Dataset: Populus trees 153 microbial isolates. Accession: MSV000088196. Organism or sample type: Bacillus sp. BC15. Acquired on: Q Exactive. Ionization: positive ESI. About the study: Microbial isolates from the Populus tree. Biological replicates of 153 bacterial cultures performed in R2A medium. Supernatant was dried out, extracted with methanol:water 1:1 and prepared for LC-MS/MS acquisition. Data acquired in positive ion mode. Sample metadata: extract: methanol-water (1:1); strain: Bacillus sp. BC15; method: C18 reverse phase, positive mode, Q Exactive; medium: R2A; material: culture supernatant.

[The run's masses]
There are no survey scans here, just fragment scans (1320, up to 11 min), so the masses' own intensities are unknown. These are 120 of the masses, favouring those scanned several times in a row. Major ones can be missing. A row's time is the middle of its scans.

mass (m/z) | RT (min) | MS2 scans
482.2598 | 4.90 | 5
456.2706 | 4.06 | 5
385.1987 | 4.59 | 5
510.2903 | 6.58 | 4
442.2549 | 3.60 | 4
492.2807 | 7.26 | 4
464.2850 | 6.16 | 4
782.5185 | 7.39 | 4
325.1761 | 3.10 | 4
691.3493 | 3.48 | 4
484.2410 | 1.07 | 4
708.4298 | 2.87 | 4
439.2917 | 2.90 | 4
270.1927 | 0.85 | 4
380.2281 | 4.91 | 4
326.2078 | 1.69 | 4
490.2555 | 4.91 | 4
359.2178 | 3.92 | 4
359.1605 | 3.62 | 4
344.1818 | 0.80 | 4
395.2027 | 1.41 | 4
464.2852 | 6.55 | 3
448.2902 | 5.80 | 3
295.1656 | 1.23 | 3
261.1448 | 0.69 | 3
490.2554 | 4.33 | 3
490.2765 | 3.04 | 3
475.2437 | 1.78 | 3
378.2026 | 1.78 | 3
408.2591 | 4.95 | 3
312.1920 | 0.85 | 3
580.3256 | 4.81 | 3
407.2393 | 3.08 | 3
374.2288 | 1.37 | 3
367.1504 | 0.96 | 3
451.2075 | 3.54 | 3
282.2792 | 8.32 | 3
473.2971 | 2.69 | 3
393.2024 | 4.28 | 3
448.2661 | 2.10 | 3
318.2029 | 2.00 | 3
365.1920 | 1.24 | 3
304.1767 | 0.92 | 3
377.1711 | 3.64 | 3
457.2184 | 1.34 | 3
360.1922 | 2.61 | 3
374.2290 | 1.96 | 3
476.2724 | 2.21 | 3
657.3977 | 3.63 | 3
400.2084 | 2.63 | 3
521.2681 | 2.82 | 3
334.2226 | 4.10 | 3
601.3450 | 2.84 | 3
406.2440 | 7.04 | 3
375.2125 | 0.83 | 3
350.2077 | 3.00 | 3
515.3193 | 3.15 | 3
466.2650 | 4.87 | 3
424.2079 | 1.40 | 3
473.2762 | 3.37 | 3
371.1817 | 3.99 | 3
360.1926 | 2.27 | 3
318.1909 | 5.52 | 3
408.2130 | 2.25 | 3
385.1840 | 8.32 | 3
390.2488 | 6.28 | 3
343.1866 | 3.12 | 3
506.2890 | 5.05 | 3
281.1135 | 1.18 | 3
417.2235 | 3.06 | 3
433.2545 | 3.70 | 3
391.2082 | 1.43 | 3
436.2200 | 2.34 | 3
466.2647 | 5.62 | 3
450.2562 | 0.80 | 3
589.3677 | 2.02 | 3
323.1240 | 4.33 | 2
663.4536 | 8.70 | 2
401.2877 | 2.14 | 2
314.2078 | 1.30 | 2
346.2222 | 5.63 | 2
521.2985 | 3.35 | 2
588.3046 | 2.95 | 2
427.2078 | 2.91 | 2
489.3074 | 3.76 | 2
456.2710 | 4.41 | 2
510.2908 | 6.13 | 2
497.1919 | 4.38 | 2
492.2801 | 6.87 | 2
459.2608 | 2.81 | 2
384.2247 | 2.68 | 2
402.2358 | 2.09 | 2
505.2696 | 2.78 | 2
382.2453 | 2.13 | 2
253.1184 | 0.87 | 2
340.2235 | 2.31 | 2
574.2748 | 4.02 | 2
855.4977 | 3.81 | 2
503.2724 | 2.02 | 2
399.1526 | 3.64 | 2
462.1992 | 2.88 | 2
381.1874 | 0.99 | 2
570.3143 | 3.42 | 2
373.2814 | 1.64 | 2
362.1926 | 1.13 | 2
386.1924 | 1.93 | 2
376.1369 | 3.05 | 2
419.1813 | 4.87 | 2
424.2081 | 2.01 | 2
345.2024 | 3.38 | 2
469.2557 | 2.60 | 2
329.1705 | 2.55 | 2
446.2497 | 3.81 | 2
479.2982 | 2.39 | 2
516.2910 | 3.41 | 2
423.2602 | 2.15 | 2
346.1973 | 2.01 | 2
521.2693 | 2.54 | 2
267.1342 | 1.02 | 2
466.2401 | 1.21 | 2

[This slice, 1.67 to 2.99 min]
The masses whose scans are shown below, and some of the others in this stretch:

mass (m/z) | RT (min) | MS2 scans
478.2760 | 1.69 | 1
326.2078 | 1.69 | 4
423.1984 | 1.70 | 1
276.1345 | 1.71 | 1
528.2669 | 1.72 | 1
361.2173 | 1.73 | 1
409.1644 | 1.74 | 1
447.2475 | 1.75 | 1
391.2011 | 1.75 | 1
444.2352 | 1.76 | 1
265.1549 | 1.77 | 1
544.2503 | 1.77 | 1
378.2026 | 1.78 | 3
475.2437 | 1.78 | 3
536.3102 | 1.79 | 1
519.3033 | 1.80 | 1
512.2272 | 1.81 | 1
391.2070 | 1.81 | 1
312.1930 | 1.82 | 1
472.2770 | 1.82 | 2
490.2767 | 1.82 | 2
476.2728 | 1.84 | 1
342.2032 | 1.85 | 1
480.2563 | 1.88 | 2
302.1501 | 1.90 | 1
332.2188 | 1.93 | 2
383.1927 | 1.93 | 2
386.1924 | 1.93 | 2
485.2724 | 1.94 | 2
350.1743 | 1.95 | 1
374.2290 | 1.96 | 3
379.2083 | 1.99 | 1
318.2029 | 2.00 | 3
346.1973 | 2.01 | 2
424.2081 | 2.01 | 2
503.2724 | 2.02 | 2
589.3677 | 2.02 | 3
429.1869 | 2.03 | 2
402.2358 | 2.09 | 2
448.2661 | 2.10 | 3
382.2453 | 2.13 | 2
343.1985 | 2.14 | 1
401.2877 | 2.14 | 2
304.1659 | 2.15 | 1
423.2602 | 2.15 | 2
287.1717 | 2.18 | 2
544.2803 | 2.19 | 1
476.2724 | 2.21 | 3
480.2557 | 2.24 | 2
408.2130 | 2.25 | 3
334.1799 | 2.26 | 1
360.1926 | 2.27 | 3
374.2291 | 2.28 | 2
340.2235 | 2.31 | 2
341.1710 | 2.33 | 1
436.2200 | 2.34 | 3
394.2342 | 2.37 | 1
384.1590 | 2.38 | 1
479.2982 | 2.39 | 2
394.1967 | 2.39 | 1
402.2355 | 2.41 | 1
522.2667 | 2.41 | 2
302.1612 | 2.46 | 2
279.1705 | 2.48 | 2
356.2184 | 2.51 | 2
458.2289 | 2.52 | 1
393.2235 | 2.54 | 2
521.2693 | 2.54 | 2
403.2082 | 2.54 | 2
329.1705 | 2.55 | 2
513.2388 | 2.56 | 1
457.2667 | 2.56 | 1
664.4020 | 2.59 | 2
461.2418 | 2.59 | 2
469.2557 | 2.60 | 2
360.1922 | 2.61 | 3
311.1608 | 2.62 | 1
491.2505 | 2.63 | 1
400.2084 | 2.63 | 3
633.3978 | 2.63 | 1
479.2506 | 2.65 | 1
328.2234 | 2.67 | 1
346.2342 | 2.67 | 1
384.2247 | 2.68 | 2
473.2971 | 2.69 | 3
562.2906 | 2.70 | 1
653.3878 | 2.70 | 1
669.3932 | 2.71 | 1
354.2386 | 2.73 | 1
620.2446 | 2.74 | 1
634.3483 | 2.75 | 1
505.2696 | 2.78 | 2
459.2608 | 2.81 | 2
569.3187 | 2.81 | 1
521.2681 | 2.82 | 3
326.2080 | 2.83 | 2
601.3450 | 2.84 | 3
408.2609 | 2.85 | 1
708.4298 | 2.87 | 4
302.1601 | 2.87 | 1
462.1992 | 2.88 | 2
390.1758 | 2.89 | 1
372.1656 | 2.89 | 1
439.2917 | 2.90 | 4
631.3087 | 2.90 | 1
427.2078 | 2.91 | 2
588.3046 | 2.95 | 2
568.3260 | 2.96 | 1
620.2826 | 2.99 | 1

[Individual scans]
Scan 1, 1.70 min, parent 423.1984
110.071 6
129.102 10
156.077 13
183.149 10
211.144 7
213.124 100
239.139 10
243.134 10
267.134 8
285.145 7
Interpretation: Small ions: 156.077 C6H10N3O2+, 110.071 C5H8N3+. Ranked ion formulas (unconfirmed): C18H27N6O6+ 0.36.

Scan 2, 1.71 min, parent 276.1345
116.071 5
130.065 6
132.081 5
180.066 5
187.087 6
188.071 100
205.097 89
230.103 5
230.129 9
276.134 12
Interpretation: Composition C14H18N3O3+; not identified further. (p = 1.00). Class: Carboxylic acids and derivatives.
Peak formulas, by exact mass: 276.134 = C14H18N3O3+ (precursor) | 230.129 = C13H16N3O+ (CH2O2 lost) | 205.097 = C11H13N2O2+ (C3H5NO lost) | 188.071 = C11H10NO2+ (C3H8N2O lost) | 187.087 = C11H11N2O+ (C3H7NO2 lost) | 180.066 = C9H10NO3+ (C5H8N2 lost) | 132.081 = C9H10N+ | 130.065 = C9H8N+ | 116.071 = C5H10NO2+

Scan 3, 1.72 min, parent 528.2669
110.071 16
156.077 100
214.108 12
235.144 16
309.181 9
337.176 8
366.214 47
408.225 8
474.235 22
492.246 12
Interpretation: Likely formula C23H37N5O9 ([M+H]+, ion C23H38N5O9+). (p = 0.80).
Peak formulas, by exact mass: 492.246 = C23H34N5O7+ (2 H2O lost) | 474.235 = C23H32N5O6+ (3 H2O lost) | 366.214 = C17H28N5O4+ | 337.176 = C17H25N2O5+ | 309.181 = C16H25N2O4+ | 235.144 = C13H19N2O2+ | 214.108 = C10H16NO4+ | 156.077 = C6H10N3O2+ | 110.071 = C5H8N3+

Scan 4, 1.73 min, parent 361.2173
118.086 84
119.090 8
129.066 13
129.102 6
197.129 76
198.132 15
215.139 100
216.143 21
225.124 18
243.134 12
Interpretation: Small ions: 129.066 C5H9N2O2+, 118.086 C5H12NO2+.

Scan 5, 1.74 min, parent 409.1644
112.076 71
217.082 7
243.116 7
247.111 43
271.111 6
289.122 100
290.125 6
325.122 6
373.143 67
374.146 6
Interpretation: Tentative composition C16H29N2O8S+. (p = 0.64).
Peak formulas, by exact mass: 373.143 = C16H25N2O6S+ (2 H2O lost) | 325.122 = C15H21N2O4S+ | 289.122 = C12H21N2O4S+ | 271.111 = C12H19N2O3S+ | 247.111 = C10H19N2O3S+ | 243.116 = C11H19N2O2S+ | 217.082 = C8H13N2O5+ | 112.076 = C6H10NO+

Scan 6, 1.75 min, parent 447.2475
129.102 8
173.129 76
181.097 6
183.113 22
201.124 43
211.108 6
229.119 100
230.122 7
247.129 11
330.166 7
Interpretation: Small ions: 173.129 C8H17N2O2+.

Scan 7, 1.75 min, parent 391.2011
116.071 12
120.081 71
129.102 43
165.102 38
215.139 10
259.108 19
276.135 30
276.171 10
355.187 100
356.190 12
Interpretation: Small ions: 165.102 C9H13N2O+, 116.071 C5H10NO2+.

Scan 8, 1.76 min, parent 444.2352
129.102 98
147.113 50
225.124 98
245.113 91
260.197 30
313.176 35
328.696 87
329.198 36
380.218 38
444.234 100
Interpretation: Likely formula C20H33N3O8 ([M+H]+, ion C20H34N3O8+). A better scan would help confirm this. (p = 0.80).
Peak formulas, by exact mass: 444.234 = C20H34N3O8+ (precursor) | 380.218 = C19H30N3O5+ (CH2O2 + H2O lost) | 313.176 = C15H25N2O5+ | 260.197 = C12H26N3O3+ | 245.113 = C10H17N2O5+ | 225.124 = C11H17N2O3+ | 147.113 = C6H15N2O2+

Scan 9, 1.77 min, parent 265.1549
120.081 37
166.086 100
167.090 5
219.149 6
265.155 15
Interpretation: [M+H]+ of C14H20N2O3; a weak lead is 2-(5-aminopentanoylamino)-3-phenylpropanoic acid, NCCCCC(=O)NC(Cc1ccccc1)C(=O)O or something close to it. (p = 0.51). Class: Carboxylic acids and derivatives.
Structure candidates for C14H20N2O3 [M+H]+, most likely first: 2-(5-aminopentanoylamino)-3-phenylpropanoic acid, NCCCCC(=O)NC(Cc1ccccc1)C(=O)O (0.13) | 2-(4-aminopentanoylamino)-3-phenylpropanoic acid, CC(N)CCC(=O)NC(Cc1ccccc1)C(=O)O (0.11) | 2-[(4-amino-2-methylbutanoyl)amino]-3-phenylpropanoic acid, CC(CCN)C(=O)NC(Cc1ccccc1)C(=O)O (0.04) | something else (0.72)
Peak formulas, by exact mass: 265.155 = C14H21N2O3+ (precursor) | 219.149 = C13H19N2O+ (CH2O2 lost) | 166.086 = C9H12NO2+ (C5H9NO lost)

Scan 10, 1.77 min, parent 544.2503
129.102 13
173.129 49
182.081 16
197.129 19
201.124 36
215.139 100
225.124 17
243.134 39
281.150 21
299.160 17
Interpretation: Tentative composition C24H38N3O11+. (p = 0.88).
Peak formulas, by exact mass: 299.160 = C14H23N2O5+ | 281.150 = C14H21N2O4+ | 243.134 = C11H19N2O4+ | 225.124 = C11H17N2O3+ | 215.139 = C10H19N2O3+ | 201.124 = C9H17N2O3+ | 197.129 = C10H17N2O2+ | 182.081 = C9H12NO3+ | 173.129 = C8H17N2O2+

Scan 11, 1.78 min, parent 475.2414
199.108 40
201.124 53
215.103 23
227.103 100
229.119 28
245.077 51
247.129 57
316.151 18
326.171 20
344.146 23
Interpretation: Tentative composition C20H35N4O9+. A better scan would help confirm this. (p = 0.62).
Peak formulas, by exact mass: 344.146 = C14H22N3O7+ | 326.171 = C15H24N3O5+ | 316.151 = C13H22N3O6+ | 247.129 = C10H19N2O5+ | 245.077 = C9H13N2O6+ | 229.119 = C10H17N2O4+ | 227.103 = C10H15N2O4+ | 215.103 = C9H15N2O4+ | 201.124 = C9H17N2O3+ | 199.108 = C9H15N2O3+

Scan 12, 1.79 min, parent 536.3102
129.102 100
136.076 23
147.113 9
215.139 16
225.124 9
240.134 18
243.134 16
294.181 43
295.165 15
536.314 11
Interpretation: Likely formula C26H41N5O7 ([M+H]+, ion C26H42N5O7+). A better scan would help confirm this. (p = 0.71).
Peak formulas, by exact mass: 536.314 = C26H42N5O7+ (precursor) | 295.165 = C15H23N2O4+ | 294.181 = C15H24N3O3+ | 243.134 = C11H19N2O4+ | 240.134 = C11H18N3O3+ | 225.124 = C11H17N2O3+ | 215.139 = C10H19N2O3+ | 147.113 = C6H15N2O2+ | 136.076 = C8H10NO+

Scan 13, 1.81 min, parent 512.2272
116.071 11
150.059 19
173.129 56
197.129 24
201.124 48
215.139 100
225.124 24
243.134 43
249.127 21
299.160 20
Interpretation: Likely formula C20H37N3O10S ([M+H]+, ion C20H38N3O10S+). (p = 0.87).
Peak formulas, by exact mass: 299.160 = C14H23N2O5+ | 243.134 = C11H19N2O4+ | 225.124 = C11H17N2O3+ | 215.139 = C10H19N2O3+ | 201.124 = C9H17N2O3+ | 197.129 = C10H17N2O2+ | 173.129 = C8H17N2O2+ | 150.059 = C5H12NO2S+ | 116.071 = C5H10NO2+

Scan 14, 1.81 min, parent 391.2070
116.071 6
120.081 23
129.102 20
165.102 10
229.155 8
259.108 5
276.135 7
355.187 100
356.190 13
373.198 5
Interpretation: Likely formula C17H30N2O8 ([M+H]+, ion C17H31N2O8+). (p = 0.88). Class: Carboxylic acids and derivatives. A better scan would help confirm this.
Peak formulas, by exact mass: 373.198 = C17H29N2O7+ (H2O lost) | 355.187 = C17H27N2O6+ (2 H2O lost) | 259.108 = C14H15N2O3+ | 229.155 = C11H21N2O3+ | 165.102 = C9H13N2O+ | 116.071 = C5H10NO2+

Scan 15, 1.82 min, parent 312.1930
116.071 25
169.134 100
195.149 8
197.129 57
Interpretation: [M+H]+ of C15H25N3O4; a weak lead is Pro-Val-Pro, CC(C)C(NC(=O)C1CCCN1)C(=O)N1CCCC1C(=O)O or something close to it. (p = 0.52). Class: Carboxylic acids and derivatives.
Structure candidates for C15H25N3O4 [M+H]+, most likely first: Pro-Val-Pro, CC(C)C(NC(=O)C1CCCN1)C(=O)N1CCCC1C(=O)O (0.30) | Val-pro-pro, CC(C)C(N)C(=O)N1CCCC1C(=O)N1CCCC1C(=O)O (0.11) | something else (0.59)
Peak formulas, by exact mass: 197.129 = C10H17N2O2+ | 195.149 = C11H19N2O+ | 169.134 = C9H17N2O+ | 116.071 = C5H10NO2+

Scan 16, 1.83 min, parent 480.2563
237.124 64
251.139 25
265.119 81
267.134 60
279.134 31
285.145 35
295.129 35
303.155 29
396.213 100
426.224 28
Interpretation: Precursor loses 3 H2O to 426.224.

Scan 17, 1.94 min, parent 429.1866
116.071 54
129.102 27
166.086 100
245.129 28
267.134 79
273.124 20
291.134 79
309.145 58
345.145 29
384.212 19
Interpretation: Likely formula C19H28N2O9 ([M+H]+, ion C19H29N2O9+). (p = 0.93).
Peak formulas, by exact mass: 345.145 = C18H21N2O5+ | 309.145 = C15H21N2O5+ | 291.134 = C15H19N2O4+ | 267.134 = C13H19N2O4+ | 245.129 = C14H17N2O2+ | 166.086 = C9H12NO2+ | 116.071 = C5H10NO2+

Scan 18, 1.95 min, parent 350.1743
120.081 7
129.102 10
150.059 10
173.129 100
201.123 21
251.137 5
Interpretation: Likely formula C14H27N3O5S ([M+H]+, ion C14H28N3O5S+). (p = 0.97). Class: Carboxylic acids and derivatives.
Peak formulas, by exact mass: 201.123 = C9H17N2O3+ | 173.129 = C8H17N2O2+ | 150.059 = C5H12NO2S+

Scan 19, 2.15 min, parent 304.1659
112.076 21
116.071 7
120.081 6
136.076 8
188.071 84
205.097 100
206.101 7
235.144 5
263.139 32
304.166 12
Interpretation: Composition C16H22N3O3+; not identified further. (p = 1.00). Class: Carboxylic acids and derivatives.
Peak formulas, by exact mass: 304.166 = C16H22N3O3+ (precursor) | 263.139 = C14H19N2O3+ (C2H3N lost) | 235.144 = C13H19N2O2+ (C3H3NO lost) | 205.097 = C11H13N2O2+ (C5H9NO lost) | 188.071 = C11H10NO2+ | 136.076 = C8H10NO+ | 116.071 = C5H10NO2+ | 112.076 = C6H10NO+

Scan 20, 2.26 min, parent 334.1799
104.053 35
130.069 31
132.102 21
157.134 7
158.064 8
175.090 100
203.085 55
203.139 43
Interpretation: Likely formula C14H27N3O4S ([M+H]+, ion C14H28N3O4S+). (p = 0.96).
Structure candidates for C14H27N3O4S [M+H]+, most likely first: Met-Ala-Leu, CSCCC(N)C(=O)NC(C)C(=O)NC(CC(C)C)C(=O)O (0.19) | Met-Ala-Ile, CCC(C)C(NC(=O)C(C)NC(=O)C(N)CCSC)C(=O)O (0.03) | something else (0.78)
Peak formulas, by exact mass: 203.139 = C9H19N2O3+ | 203.085 = C8H15N2O2S+ | 175.090 = C7H15N2OS+ | 158.064 = C7H12NOS+ | 157.134 = C8H17N2O+ | 132.102 = C6H14NO2+ | 130.069 = C6H12NS+ | 104.053 = C4H10NS+

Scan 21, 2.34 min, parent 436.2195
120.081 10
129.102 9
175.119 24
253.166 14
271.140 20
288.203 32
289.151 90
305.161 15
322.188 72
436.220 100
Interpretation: Likely formula C20H29N5O6 ([M+H]+, ion C20H30N5O6+). (p = 0.93).
Peak formulas, by exact mass: 436.220 = C20H30N5O6+ (precursor) | 322.188 = C15H24N5O3+ | 305.161 = C15H21N4O3+ | 289.151 = C11H21N4O5+ | 288.203 = C12H26N5O3+ | 271.140 = C11H19N4O4+ | 253.166 = C12H21N4O2+ | 175.119 = C6H15N4O2+

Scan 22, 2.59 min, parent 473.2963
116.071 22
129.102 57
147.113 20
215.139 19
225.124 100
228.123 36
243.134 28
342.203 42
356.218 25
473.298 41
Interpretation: Likely formula C22H40N4O7 ([M+H]+, ion C22H41N4O7+). (p = 0.93).
Peak formulas, by exact mass: 473.298 = C22H41N4O7+ (precursor) | 356.218 = C17H30N3O5+ | 342.203 = C16H28N3O5+ | 243.134 = C11H19N2O4+ | 228.123 = C11H18NO4+ | 225.124 = C11H17N2O3+ | 215.139 = C10H19N2O3+ | 147.113 = C6H15N2O2+ | 116.071 = C5H10NO2+

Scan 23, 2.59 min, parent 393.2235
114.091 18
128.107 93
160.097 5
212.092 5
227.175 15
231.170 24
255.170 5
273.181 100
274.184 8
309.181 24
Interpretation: Tentative composition C17H33N2O8+. (p = 0.55).
Peak formulas, by exact mass: 309.181 = C16H25N2O4+ | 273.181 = C13H25N2O4+ | 255.170 = C13H23N2O3+ | 231.170 = C11H23N2O3+ | 227.175 = C12H23N2O2+ | 212.092 = C10H14NO4+ | 160.097 = C7H14NO3+ | 128.107 = C7H14NO+ | 114.091 = C6H12NO+

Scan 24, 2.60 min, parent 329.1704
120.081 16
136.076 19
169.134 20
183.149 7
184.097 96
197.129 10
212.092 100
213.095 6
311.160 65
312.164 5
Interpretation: Likely formula C15H24N2O6 ([M+H]+, ion C15H25N2O6+). (p = 1.00). Class: Carboxylic acids and derivatives.
Structure candidates for C15H24N2O6 [M+H]+, most likely first: CC(C)C(NC(=O)C1CCCN1C(=O)CCCC(=O)O)C(=O)O (in silico) (0.21) | something else (0.79)
Peak formulas, by exact mass: 311.160 = C15H23N2O5+ (H2O lost) | 212.092 = C10H14NO4+ | 197.129 = C10H17N2O2+ | 184.097 = C9H14NO3+ | 183.149 = C10H19N2O+ | 169.134 = C9H17N2O+ | 136.076 = C8H10NO+

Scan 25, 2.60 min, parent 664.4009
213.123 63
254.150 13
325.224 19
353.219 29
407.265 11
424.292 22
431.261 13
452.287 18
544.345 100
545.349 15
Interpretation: Likely formula C32H53N7O8 ([M+H]+, ion C32H54N7O8+). (p = 0.97). Class: Polypeptides.
Peak formulas, by exact mass: 544.345 = C24H46N7O7+ | 452.287 = C22H38N5O5+ | 431.261 = C18H35N6O6+ | 254.150 = C12H20N3O3+ | 213.123 = C10H17N2O3+

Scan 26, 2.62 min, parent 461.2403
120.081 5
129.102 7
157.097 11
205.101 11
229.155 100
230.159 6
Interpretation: Composition C20H37N4O6S+; not identified further. (p = 0.99). Class: Carboxylic acids and derivatives.
Peak formulas, by exact mass: 229.155 = C11H21N2O3+ | 157.097 = C7H13N2O2+

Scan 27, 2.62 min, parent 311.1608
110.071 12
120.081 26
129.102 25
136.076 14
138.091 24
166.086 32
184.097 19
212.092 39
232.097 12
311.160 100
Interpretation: The ion is best explained as C15H23N2O5+.
Peak formulas, by exact mass: 311.160 = C15H23N2O5+ (precursor) | 232.097 = C13H14NO3+ | 212.092 = C10H14NO4+ (C5H9NO lost) | 184.097 = C9H14NO3+ | 166.086 = C9H12NO2+ | 138.091 = C8H12NO+ | 136.076 = C8H10NO+

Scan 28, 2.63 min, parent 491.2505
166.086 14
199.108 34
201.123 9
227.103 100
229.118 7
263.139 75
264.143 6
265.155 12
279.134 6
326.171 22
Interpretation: Likely formula C24H34N4O7 ([M+H]+, ion C24H35N4O7+). (p = 0.98).
Structure candidates for C24H34N4O7 [M+H]+, most likely first: CC(C)C(NC(=O)C(CCC(=O)O)NC(=O)C1CCCN1)C(=O)NC(Cc1ccccc1)C(=O)O (in silico) (0.13) | something else (0.87)
Peak formulas, by exact mass: 326.171 = C15H24N3O5+ | 279.134 = C14H19N2O4+ | 265.155 = C14H21N2O3+ | 263.139 = C14H19N2O3+ | 229.118 = C10H17N2O4+ | 227.103 = C10H15N2O4+ | 201.123 = C9H17N2O3+ | 199.108 = C9H15N2O3+ | 166.086 = C9H12NO2+

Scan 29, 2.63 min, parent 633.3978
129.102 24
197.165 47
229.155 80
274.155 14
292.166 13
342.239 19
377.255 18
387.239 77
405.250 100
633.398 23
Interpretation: Likely formula C32H52N6O7 ([M+H]+, ion C32H53N6O7+). (p = 0.99).
Peak formulas, by exact mass: 633.398 = C32H53N6O7+ (precursor) | 405.250 = C21H33N4O4+ | 342.239 = C17H32N3O4+ | 292.166 = C15H22N3O3+ | 274.155 = C15H20N3O2+ | 229.155 = C11H21N2O3+ | 197.165 = C11H21N2O+

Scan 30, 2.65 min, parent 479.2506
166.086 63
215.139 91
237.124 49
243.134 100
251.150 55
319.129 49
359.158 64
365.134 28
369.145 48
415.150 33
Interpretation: Likely formula C23H34N4O7 ([M+H]+, ion C23H35N4O7+). (p = 0.94).
Peak formulas, by exact mass: 369.145 = C20H21N2O5+ | 365.134 = C17H21N2O7+ | 359.158 = C14H23N4O7+ | 319.129 = C16H19N2O5+ | 251.150 = C12H19N4O2+ | 243.134 = C11H19N2O4+ | 237.124 = C12H17N2O3+ | 215.139 = C10H19N2O3+ | 166.086 = C9H12NO2+

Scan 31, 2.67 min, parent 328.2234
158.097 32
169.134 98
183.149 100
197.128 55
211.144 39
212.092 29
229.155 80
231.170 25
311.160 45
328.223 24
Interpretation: Likely formula C16H29N3O4 ([M+H]+, ion C16H30N3O4+). (p = 0.94). Class: Carboxylic acids and derivatives.
Structure candidates for C16H29N3O4 [M+H]+, most likely first: Diprotin B, CC(C)CC(NC(=O)C1CCCN1C(=O)C(N)C(C)C)C(=O)O (0.19) | CCC(C)C(NC(=O)C1CCCN1C(=O)C(N)C(C)C)C(=O)O (0.09) | something else (0.72)
Peak formulas, by exact mass: 328.223 = C16H30N3O4+ (precursor) | 231.170 = C11H23N2O3+ (C5H7NO lost) | 229.155 = C11H21N2O3+ (C5H9NO lost) | 212.092 = C10H14NO4+ | 211.144 = C11H19N2O2+ | 197.128 = C10H17N2O2+ | 183.149 = C10H19N2O+ | 169.134 = C9H17N2O+ | 158.097 = C11H12N+

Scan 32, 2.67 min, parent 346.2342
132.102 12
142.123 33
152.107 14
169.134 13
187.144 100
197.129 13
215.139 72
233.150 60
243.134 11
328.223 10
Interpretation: Likely formula C16H31N3O5 ([M+H]+, ion C16H32N3O5+). (p = 0.99).
Peak formulas, by exact mass: 328.223 = C16H30N3O4+ (H2O lost) | 243.134 = C11H19N2O4+ | 233.150 = C10H21N2O4+ | 215.139 = C10H19N2O3+ | 197.129 = C10H17N2O2+ | 187.144 = C9H19N2O2+ | 169.134 = C9H17N2O+ | 152.107 = C9H14NO+ | 142.123 = C8H16NO+ | 132.102 = C6H14NO2+

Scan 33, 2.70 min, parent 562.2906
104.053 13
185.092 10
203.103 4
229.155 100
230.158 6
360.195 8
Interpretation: Likely formula C24H43N5O8S ([M+H]+, ion C24H44N5O8S+). (p = 0.91).
Peak formulas, by exact mass: 360.195 = C16H30N3O4S+ | 229.155 = C11H21N2O3+ | 203.103 = C8H15N2O4+ | 185.092 = C8H13N2O3+ | 104.053 = C4H10NS+

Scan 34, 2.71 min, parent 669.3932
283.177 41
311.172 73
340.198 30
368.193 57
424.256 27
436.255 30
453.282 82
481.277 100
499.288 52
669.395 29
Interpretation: Likely formula C30H52N8O9 ([M+H]+, ion C30H53N8O9+). (p = 0.90). Class: Polypeptides.
Peak formulas, by exact mass: 669.395 = C30H53N8O9+ (precursor) | 499.288 = C22H39N6O7+ | 481.277 = C22H37N6O6+ | 340.198 = C15H26N5O4+ | 311.172 = C14H23N4O4+

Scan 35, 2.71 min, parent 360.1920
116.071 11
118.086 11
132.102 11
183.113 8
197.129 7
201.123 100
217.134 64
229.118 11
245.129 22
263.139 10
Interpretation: Likely formula C19H25N3O4 ([M+H]+, ion C19H26N3O4+). (p = 0.95).
Structure candidates for C19H25N3O4 [M+H]+, most likely first: Pro-Phe-Pro, O=C(NC(Cc1ccccc1)C(=O)N1CCCC1C(=O)O)C1CCCN1 (0.46) | Phe-Pro-Pro, NC(Cc1ccccc1)C(=O)N1CCCC1C(=O)N1CCCC1C(=O)O (0.19) | something else (0.35)
Peak formulas, by exact mass: 263.139 = C14H19N2O3+ (C5H7NO lost) | 245.129 = C14H17N2O2+ | 229.118 = C10H17N2O4+ | 217.134 = C13H17N2O+ | 201.123 = C9H17N2O3+ | 197.129 = C10H17N2O2+ | 183.113 = C9H15N2O2+ | 132.102 = C6H14NO2+ | 118.086 = C5H12NO2+ | 116.071 = C5H10NO2+

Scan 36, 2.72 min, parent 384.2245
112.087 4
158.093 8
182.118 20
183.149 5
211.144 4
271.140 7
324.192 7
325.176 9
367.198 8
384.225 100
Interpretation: Composition C17H30N5O5+; not identified further. (p = 0.99).
Peak formulas, by exact mass: 384.225 = C17H30N5O5+ (precursor) | 367.198 = C17H27N4O5+ (NH3 lost) | 325.176 = C16H25N2O5+ (CH5N3 lost) | 324.192 = C16H26N3O4+ (CH4N2O lost) | 271.140 = C11H19N4O4+ | 211.144 = C11H19N2O2+ | 183.149 = C10H19N2O+ | 182.118 = C10H16NO2+ | 158.093 = C6H12N3O2+ | 112.087 = C5H10N3+

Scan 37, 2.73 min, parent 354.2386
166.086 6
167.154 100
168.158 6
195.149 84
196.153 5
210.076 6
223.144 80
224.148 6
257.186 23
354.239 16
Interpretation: Likely formula C18H31N3O4 ([M+H]+, ion C18H32N3O4+). (p = 0.92). Class: Carboxylic acids and derivatives.
Peak formulas, by exact mass: 354.239 = C18H32N3O4+ (precursor) | 257.186 = C13H25N2O3+ (C5H7NO lost) | 223.144 = C12H19N2O2+ | 210.076 = C10H12NO4+ | 195.149 = C11H19N2O+ | 167.154 = C10H19N2+ | 166.086 = C9H12NO2+

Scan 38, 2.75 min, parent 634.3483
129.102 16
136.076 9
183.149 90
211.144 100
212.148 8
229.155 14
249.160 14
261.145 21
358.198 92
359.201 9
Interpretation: Likely formula C31H47N5O9 ([M+H]+, ion C31H48N5O9+). (p = 0.95). Class: Polypeptides.
Peak formulas, by exact mass: 358.198 = C16H28N3O6+ | 261.145 = C11H21N2O5+ | 249.160 = C14H21N2O2+ | 229.155 = C11H21N2O3+ | 211.144 = C11H19N2O2+ | 183.149 = C10H19N2O+ | 136.076 = C8H10NO+

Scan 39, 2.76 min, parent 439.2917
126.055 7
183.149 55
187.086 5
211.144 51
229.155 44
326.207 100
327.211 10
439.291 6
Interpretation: Likely formula C22H38N4O5 ([M+H]+, ion C22H39N4O5+). (p = 1.00). Class: Polypeptides.
Structure candidates for C22H38N4O5 [M+H]+, most likely first: CC(C)CC(N)C(=O)N1CCCC1C(=O)N1CCCC1C(=O)NC(CC(C)C)C(=O)O (0.09) | CCC(C)C(N)C(=O)N1CCCC1C(=O)N1CCCC1C(=O)NC(CC(C)C)C(=O)O (in silico) (0.07) | CCC(C)C(NC(=O)C1CCCN1C(=O)C1CCCN1C(=O)C(N)CC(C)C)C(=O)O (in silico) (0.04) | CCC(C)C(N)C(=O)N1CCCC1C(=O)N1CCCC1C(=O)NC(C(=O)O)C(C)CC (in silico) (0.04) | something else (0.76)
Peak formulas, by exact mass: 439.291 = C22H39N4O5+ (precursor) | 326.207 = C16H28N3O4+ | 229.155 = C11H21N2O3+ | 211.144 = C11H19N2O2+ | 187.086 = C11H11N2O+ | 183.149 = C10H19N2O+ | 126.055 = C6H8NO2+

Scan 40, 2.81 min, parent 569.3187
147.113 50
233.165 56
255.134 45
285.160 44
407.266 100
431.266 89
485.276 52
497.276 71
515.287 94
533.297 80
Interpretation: Likely formula C27H44N4O9 ([M+H]+, ion C27H45N4O9+). (p = 0.90).
Peak formulas, by exact mass: 533.297 = C27H41N4O7+ (2 H2O lost) | 515.287 = C27H39N4O6+ (3 H2O lost) | 407.266 = C21H35N4O4+ | 285.160 = C17H21N2O2+ | 255.134 = C12H19N2O4+ | 233.165 = C14H21N2O+ | 147.113 = C6H15N2O2+

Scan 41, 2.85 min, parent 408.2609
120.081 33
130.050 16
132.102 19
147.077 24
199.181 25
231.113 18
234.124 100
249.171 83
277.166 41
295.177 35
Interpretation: Likely formula C20H33N5O4 ([M+H]+, ion C20H34N5O4+). (p = 0.83).
Peak formulas, by exact mass: 295.177 = C14H23N4O3+ | 277.166 = C14H21N4O2+ | 249.171 = C13H21N4O+ | 234.124 = C12H16N3O2+ | 231.113 = C13H15N2O2+ | 199.181 = C11H23N2O+ | 147.077 = C5H11N2O3+ | 132.102 = C6H14NO2+ | 130.050 = C5H8NO3+

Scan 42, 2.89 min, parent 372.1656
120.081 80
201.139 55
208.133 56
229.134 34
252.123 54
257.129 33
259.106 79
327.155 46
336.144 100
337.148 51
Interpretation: Likely formula C17H25NO8 ([M+H]+, ion C17H26NO8+). (p = 0.94).
Peak formulas, by exact mass: 336.144 = C17H22NO6+ (2 H2O lost) | 259.106 = C11H17NO6+• | 252.123 = C13H18NO4+ | 208.133 = C12H18NO2+

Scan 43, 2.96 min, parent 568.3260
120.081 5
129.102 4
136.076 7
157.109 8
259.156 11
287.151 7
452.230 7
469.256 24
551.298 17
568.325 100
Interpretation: Likely formula C29H41N7O5 ([M+H]+, ion C29H42N7O5+). (p = 0.92). Class: Polypeptides.
Structure candidates for C29H41N7O5 [M+H]+, most likely first: CC(C)C(NC(=O)C(Cc1ccccc1)NC(=O)C(Cc1ccccc1)NC(=O)C(N)CCCNC(=N)N)C(=O)O (in silico) (0.17) | something else (0.83)
Peak formulas, by exact mass: 568.325 = C29H42N7O5+ (precursor) | 551.298 = C29H39N6O5+ (NH3 lost) | 469.256 = C24H33N6O4+ (C5H9NO lost) | 452.230 = C24H30N5O4+ | 287.151 = C15H19N4O2+ | 259.156 = C14H19N4O+ | 157.109 = C6H13N4O+ | 136.076 = C8H10NO+

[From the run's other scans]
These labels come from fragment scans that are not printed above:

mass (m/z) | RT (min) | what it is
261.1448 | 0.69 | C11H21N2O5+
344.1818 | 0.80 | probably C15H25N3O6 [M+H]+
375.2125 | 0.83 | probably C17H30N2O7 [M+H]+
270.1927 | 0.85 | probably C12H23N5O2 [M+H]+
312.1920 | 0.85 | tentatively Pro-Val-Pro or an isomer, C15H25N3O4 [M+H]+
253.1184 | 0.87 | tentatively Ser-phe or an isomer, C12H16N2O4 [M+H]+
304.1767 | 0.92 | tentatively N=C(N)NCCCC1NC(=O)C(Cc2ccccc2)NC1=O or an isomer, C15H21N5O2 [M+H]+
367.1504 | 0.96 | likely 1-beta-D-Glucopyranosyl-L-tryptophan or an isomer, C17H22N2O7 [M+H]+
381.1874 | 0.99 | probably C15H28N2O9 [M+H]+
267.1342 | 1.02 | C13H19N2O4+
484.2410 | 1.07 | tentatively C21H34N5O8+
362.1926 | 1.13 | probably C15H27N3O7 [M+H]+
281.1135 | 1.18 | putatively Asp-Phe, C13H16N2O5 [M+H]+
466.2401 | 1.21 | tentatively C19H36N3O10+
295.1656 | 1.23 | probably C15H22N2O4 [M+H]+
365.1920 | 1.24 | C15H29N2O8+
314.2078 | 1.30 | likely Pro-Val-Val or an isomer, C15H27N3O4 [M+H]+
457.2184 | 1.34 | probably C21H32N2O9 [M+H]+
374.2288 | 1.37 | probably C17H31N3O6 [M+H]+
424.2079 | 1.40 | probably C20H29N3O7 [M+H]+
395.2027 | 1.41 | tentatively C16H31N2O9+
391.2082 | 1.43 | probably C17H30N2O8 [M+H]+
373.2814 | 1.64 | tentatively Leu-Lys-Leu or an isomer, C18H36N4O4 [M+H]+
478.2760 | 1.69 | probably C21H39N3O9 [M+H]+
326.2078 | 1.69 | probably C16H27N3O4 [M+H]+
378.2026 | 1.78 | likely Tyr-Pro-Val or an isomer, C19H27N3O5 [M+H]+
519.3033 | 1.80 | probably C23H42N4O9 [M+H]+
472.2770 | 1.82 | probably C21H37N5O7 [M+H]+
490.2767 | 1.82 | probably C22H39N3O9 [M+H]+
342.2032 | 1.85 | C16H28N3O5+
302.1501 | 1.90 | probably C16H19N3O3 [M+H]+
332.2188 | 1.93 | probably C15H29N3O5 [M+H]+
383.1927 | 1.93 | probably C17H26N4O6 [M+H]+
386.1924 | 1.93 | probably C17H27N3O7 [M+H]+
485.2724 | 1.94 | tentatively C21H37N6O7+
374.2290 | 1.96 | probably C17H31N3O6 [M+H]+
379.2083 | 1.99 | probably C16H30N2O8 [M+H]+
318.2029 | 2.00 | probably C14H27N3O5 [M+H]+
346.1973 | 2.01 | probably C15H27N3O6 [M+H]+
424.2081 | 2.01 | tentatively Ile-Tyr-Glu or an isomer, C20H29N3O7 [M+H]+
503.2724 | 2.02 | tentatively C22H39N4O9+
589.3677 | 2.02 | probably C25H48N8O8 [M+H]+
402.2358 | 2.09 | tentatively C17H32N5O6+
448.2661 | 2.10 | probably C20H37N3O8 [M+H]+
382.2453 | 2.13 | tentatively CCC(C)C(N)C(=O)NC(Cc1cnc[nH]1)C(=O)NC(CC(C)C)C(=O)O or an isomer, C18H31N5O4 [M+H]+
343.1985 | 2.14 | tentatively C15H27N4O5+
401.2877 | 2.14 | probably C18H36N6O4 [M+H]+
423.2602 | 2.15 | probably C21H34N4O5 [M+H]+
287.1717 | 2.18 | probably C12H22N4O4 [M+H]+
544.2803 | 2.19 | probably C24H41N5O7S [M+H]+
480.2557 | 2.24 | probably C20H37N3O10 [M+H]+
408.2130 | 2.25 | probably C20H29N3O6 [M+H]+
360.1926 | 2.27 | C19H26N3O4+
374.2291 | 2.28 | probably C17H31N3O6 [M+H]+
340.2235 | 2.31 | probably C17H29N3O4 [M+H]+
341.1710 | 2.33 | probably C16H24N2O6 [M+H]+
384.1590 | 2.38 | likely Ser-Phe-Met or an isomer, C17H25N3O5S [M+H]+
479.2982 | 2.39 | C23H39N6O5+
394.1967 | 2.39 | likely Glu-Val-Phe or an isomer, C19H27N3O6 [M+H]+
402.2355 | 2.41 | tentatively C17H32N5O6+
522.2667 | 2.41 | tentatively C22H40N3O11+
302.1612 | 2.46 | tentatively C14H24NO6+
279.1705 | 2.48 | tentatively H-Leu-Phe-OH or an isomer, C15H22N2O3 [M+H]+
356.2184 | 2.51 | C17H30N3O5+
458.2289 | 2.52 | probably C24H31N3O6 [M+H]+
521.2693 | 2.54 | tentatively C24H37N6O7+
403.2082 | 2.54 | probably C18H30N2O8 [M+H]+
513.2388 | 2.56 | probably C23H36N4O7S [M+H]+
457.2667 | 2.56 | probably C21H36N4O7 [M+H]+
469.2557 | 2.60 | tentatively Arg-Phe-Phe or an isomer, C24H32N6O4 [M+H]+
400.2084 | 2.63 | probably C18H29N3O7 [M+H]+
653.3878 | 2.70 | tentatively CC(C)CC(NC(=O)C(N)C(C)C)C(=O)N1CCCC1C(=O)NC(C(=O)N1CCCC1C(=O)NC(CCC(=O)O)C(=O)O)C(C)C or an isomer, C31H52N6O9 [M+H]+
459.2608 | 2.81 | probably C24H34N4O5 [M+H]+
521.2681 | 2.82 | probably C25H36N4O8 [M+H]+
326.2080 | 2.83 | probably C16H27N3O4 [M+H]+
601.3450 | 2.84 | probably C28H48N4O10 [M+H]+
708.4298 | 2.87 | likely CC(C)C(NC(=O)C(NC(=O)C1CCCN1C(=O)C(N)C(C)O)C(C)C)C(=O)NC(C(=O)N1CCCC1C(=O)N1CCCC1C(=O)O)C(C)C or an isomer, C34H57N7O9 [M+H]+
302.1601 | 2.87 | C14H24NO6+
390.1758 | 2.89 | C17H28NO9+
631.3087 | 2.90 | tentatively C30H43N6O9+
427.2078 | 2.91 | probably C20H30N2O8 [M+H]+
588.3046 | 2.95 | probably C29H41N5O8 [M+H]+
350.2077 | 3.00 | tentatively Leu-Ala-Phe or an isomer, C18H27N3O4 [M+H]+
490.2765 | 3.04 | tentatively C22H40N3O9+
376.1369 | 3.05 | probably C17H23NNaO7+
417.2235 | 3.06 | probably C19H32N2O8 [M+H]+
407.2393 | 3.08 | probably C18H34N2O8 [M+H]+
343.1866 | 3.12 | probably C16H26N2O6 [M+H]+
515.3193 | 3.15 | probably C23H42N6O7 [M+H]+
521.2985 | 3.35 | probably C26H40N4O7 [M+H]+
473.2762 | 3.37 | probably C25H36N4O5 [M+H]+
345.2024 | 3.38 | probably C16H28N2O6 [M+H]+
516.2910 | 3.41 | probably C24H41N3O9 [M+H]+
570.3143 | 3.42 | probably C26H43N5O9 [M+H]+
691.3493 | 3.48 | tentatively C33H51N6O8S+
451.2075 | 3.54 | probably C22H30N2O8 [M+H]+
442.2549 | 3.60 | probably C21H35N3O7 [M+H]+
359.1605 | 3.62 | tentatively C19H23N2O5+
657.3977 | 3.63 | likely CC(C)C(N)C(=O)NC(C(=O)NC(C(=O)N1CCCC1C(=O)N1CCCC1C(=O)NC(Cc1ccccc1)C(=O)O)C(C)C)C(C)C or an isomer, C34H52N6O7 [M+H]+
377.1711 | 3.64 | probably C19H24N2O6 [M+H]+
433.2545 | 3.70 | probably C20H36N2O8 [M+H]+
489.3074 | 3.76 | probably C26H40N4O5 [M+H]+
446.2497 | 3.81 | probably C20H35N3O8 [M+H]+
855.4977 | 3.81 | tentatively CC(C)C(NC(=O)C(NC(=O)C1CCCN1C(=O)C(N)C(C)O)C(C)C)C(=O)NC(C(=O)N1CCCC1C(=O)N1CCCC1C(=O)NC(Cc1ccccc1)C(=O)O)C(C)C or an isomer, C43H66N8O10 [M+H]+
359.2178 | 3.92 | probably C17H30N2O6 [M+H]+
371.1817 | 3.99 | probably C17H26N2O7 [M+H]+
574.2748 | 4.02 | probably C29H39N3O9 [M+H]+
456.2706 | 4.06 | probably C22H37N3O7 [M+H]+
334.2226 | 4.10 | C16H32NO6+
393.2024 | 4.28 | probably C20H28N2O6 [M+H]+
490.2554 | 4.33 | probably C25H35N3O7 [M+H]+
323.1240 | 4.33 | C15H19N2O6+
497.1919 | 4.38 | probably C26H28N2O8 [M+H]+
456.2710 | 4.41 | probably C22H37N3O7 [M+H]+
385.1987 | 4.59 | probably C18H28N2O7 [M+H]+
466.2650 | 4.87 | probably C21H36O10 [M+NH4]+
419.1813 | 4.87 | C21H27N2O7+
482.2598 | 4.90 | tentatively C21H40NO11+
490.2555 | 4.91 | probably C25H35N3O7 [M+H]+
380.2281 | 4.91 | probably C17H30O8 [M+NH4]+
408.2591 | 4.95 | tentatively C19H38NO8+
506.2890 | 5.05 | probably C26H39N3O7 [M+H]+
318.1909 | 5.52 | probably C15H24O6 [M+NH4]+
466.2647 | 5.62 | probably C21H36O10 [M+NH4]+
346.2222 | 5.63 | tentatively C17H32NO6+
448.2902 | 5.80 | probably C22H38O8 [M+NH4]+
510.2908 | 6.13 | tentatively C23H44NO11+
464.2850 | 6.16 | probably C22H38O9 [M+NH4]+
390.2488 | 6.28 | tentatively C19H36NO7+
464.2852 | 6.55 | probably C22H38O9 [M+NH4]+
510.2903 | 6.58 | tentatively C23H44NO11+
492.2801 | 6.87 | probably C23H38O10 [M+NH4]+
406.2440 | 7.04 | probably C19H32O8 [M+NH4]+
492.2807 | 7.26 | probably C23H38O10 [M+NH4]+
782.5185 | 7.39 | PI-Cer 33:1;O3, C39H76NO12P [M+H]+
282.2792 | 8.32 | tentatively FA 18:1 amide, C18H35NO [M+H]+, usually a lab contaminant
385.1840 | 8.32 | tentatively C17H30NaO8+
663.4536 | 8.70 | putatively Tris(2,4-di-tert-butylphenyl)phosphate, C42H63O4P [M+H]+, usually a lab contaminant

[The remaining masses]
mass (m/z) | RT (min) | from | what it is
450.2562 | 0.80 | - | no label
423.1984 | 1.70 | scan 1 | no label
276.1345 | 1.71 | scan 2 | C14H18N3O3+
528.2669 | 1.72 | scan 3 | probably C23H37N5O9 [M+H]+
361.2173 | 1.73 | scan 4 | no label
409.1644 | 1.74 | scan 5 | tentatively C16H29N2O8S+
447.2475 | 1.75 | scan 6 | no label
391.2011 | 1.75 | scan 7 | no label
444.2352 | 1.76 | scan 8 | probably C20H33N3O8 [M+H]+
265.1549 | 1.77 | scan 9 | tentatively 2-(5-aminopentanoylamino)-3-phenylpropanoic acid or an isomer, C14H20N2O3 [M+H]+
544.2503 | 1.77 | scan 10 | tentatively C24H38N3O11+
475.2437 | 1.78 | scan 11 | tentatively C20H35N4O9+
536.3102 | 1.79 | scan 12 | probably C26H41N5O7 [M+H]+
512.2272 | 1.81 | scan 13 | probably C20H37N3O10S [M+H]+
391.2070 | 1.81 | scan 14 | probably C17H30N2O8 [M+H]+
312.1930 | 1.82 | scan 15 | tentatively Pro-Val-Pro or an isomer, C15H25N3O4 [M+H]+
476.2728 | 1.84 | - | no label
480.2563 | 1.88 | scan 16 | no label
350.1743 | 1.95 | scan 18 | probably C14H27N3O5S [M+H]+
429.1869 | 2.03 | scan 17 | probably C19H28N2O9 [M+H]+
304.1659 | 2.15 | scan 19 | C16H22N3O3+
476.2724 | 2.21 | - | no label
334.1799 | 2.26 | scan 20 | probably C14H27N3O4S [M+H]+
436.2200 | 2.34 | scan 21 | probably C20H29N5O6 [M+H]+
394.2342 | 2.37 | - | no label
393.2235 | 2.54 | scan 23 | tentatively C17H33N2O8+
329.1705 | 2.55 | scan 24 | probably C15H24N2O6 [M+H]+
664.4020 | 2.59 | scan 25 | probably C32H53N7O8 [M+H]+
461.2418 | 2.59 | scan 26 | C20H37N4O6S+
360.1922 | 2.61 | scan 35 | probably C19H25N3O4 [M+H]+
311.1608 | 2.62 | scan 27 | C15H23N2O5+
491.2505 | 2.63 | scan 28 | probably C24H34N4O7 [M+H]+
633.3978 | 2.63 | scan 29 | probably C32H52N6O7 [M+H]+
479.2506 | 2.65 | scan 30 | probably C23H34N4O7 [M+H]+
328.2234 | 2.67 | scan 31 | probably C16H29N3O4 [M+H]+
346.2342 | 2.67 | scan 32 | probably C16H31N3O5 [M+H]+
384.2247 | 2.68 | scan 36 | C17H30N5O5+
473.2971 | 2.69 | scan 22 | probably C22H40N4O7 [M+H]+
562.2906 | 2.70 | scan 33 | probably C24H43N5O8S [M+H]+
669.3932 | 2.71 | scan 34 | probably C30H52N8O9 [M+H]+
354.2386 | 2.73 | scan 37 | probably C18H31N3O4 [M+H]+
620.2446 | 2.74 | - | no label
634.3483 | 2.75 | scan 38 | probably C31H47N5O9 [M+H]+
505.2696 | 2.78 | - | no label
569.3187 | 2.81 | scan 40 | probably C27H44N4O9 [M+H]+
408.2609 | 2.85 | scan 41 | probably C20H33N5O4 [M+H]+
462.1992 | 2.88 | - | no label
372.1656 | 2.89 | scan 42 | probably C17H25NO8 [M+H]+
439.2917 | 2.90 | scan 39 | probably C22H38N4O5 [M+H]+
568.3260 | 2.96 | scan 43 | probably C29H41N7O5 [M+H]+
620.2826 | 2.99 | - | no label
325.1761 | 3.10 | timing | probably [M+H-H2O]+ of the molecule that gives 343.1866 (C16H26N2O6)
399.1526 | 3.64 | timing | probably [M+Na]+ of the molecule that gives 377.1711 (C19H24N2O6)
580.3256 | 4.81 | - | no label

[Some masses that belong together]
- At 3.12 min, 2 masses probably come from one molecule, C16H26N2O6: 343.1866 [M+H]+ and 325.1761 [M+H-H2O]+.
- At 3.64 min, 2 masses probably come from one molecule, C19H24N2O6: 377.1711 [M+H]+ and 399.1526 [M+Na]+.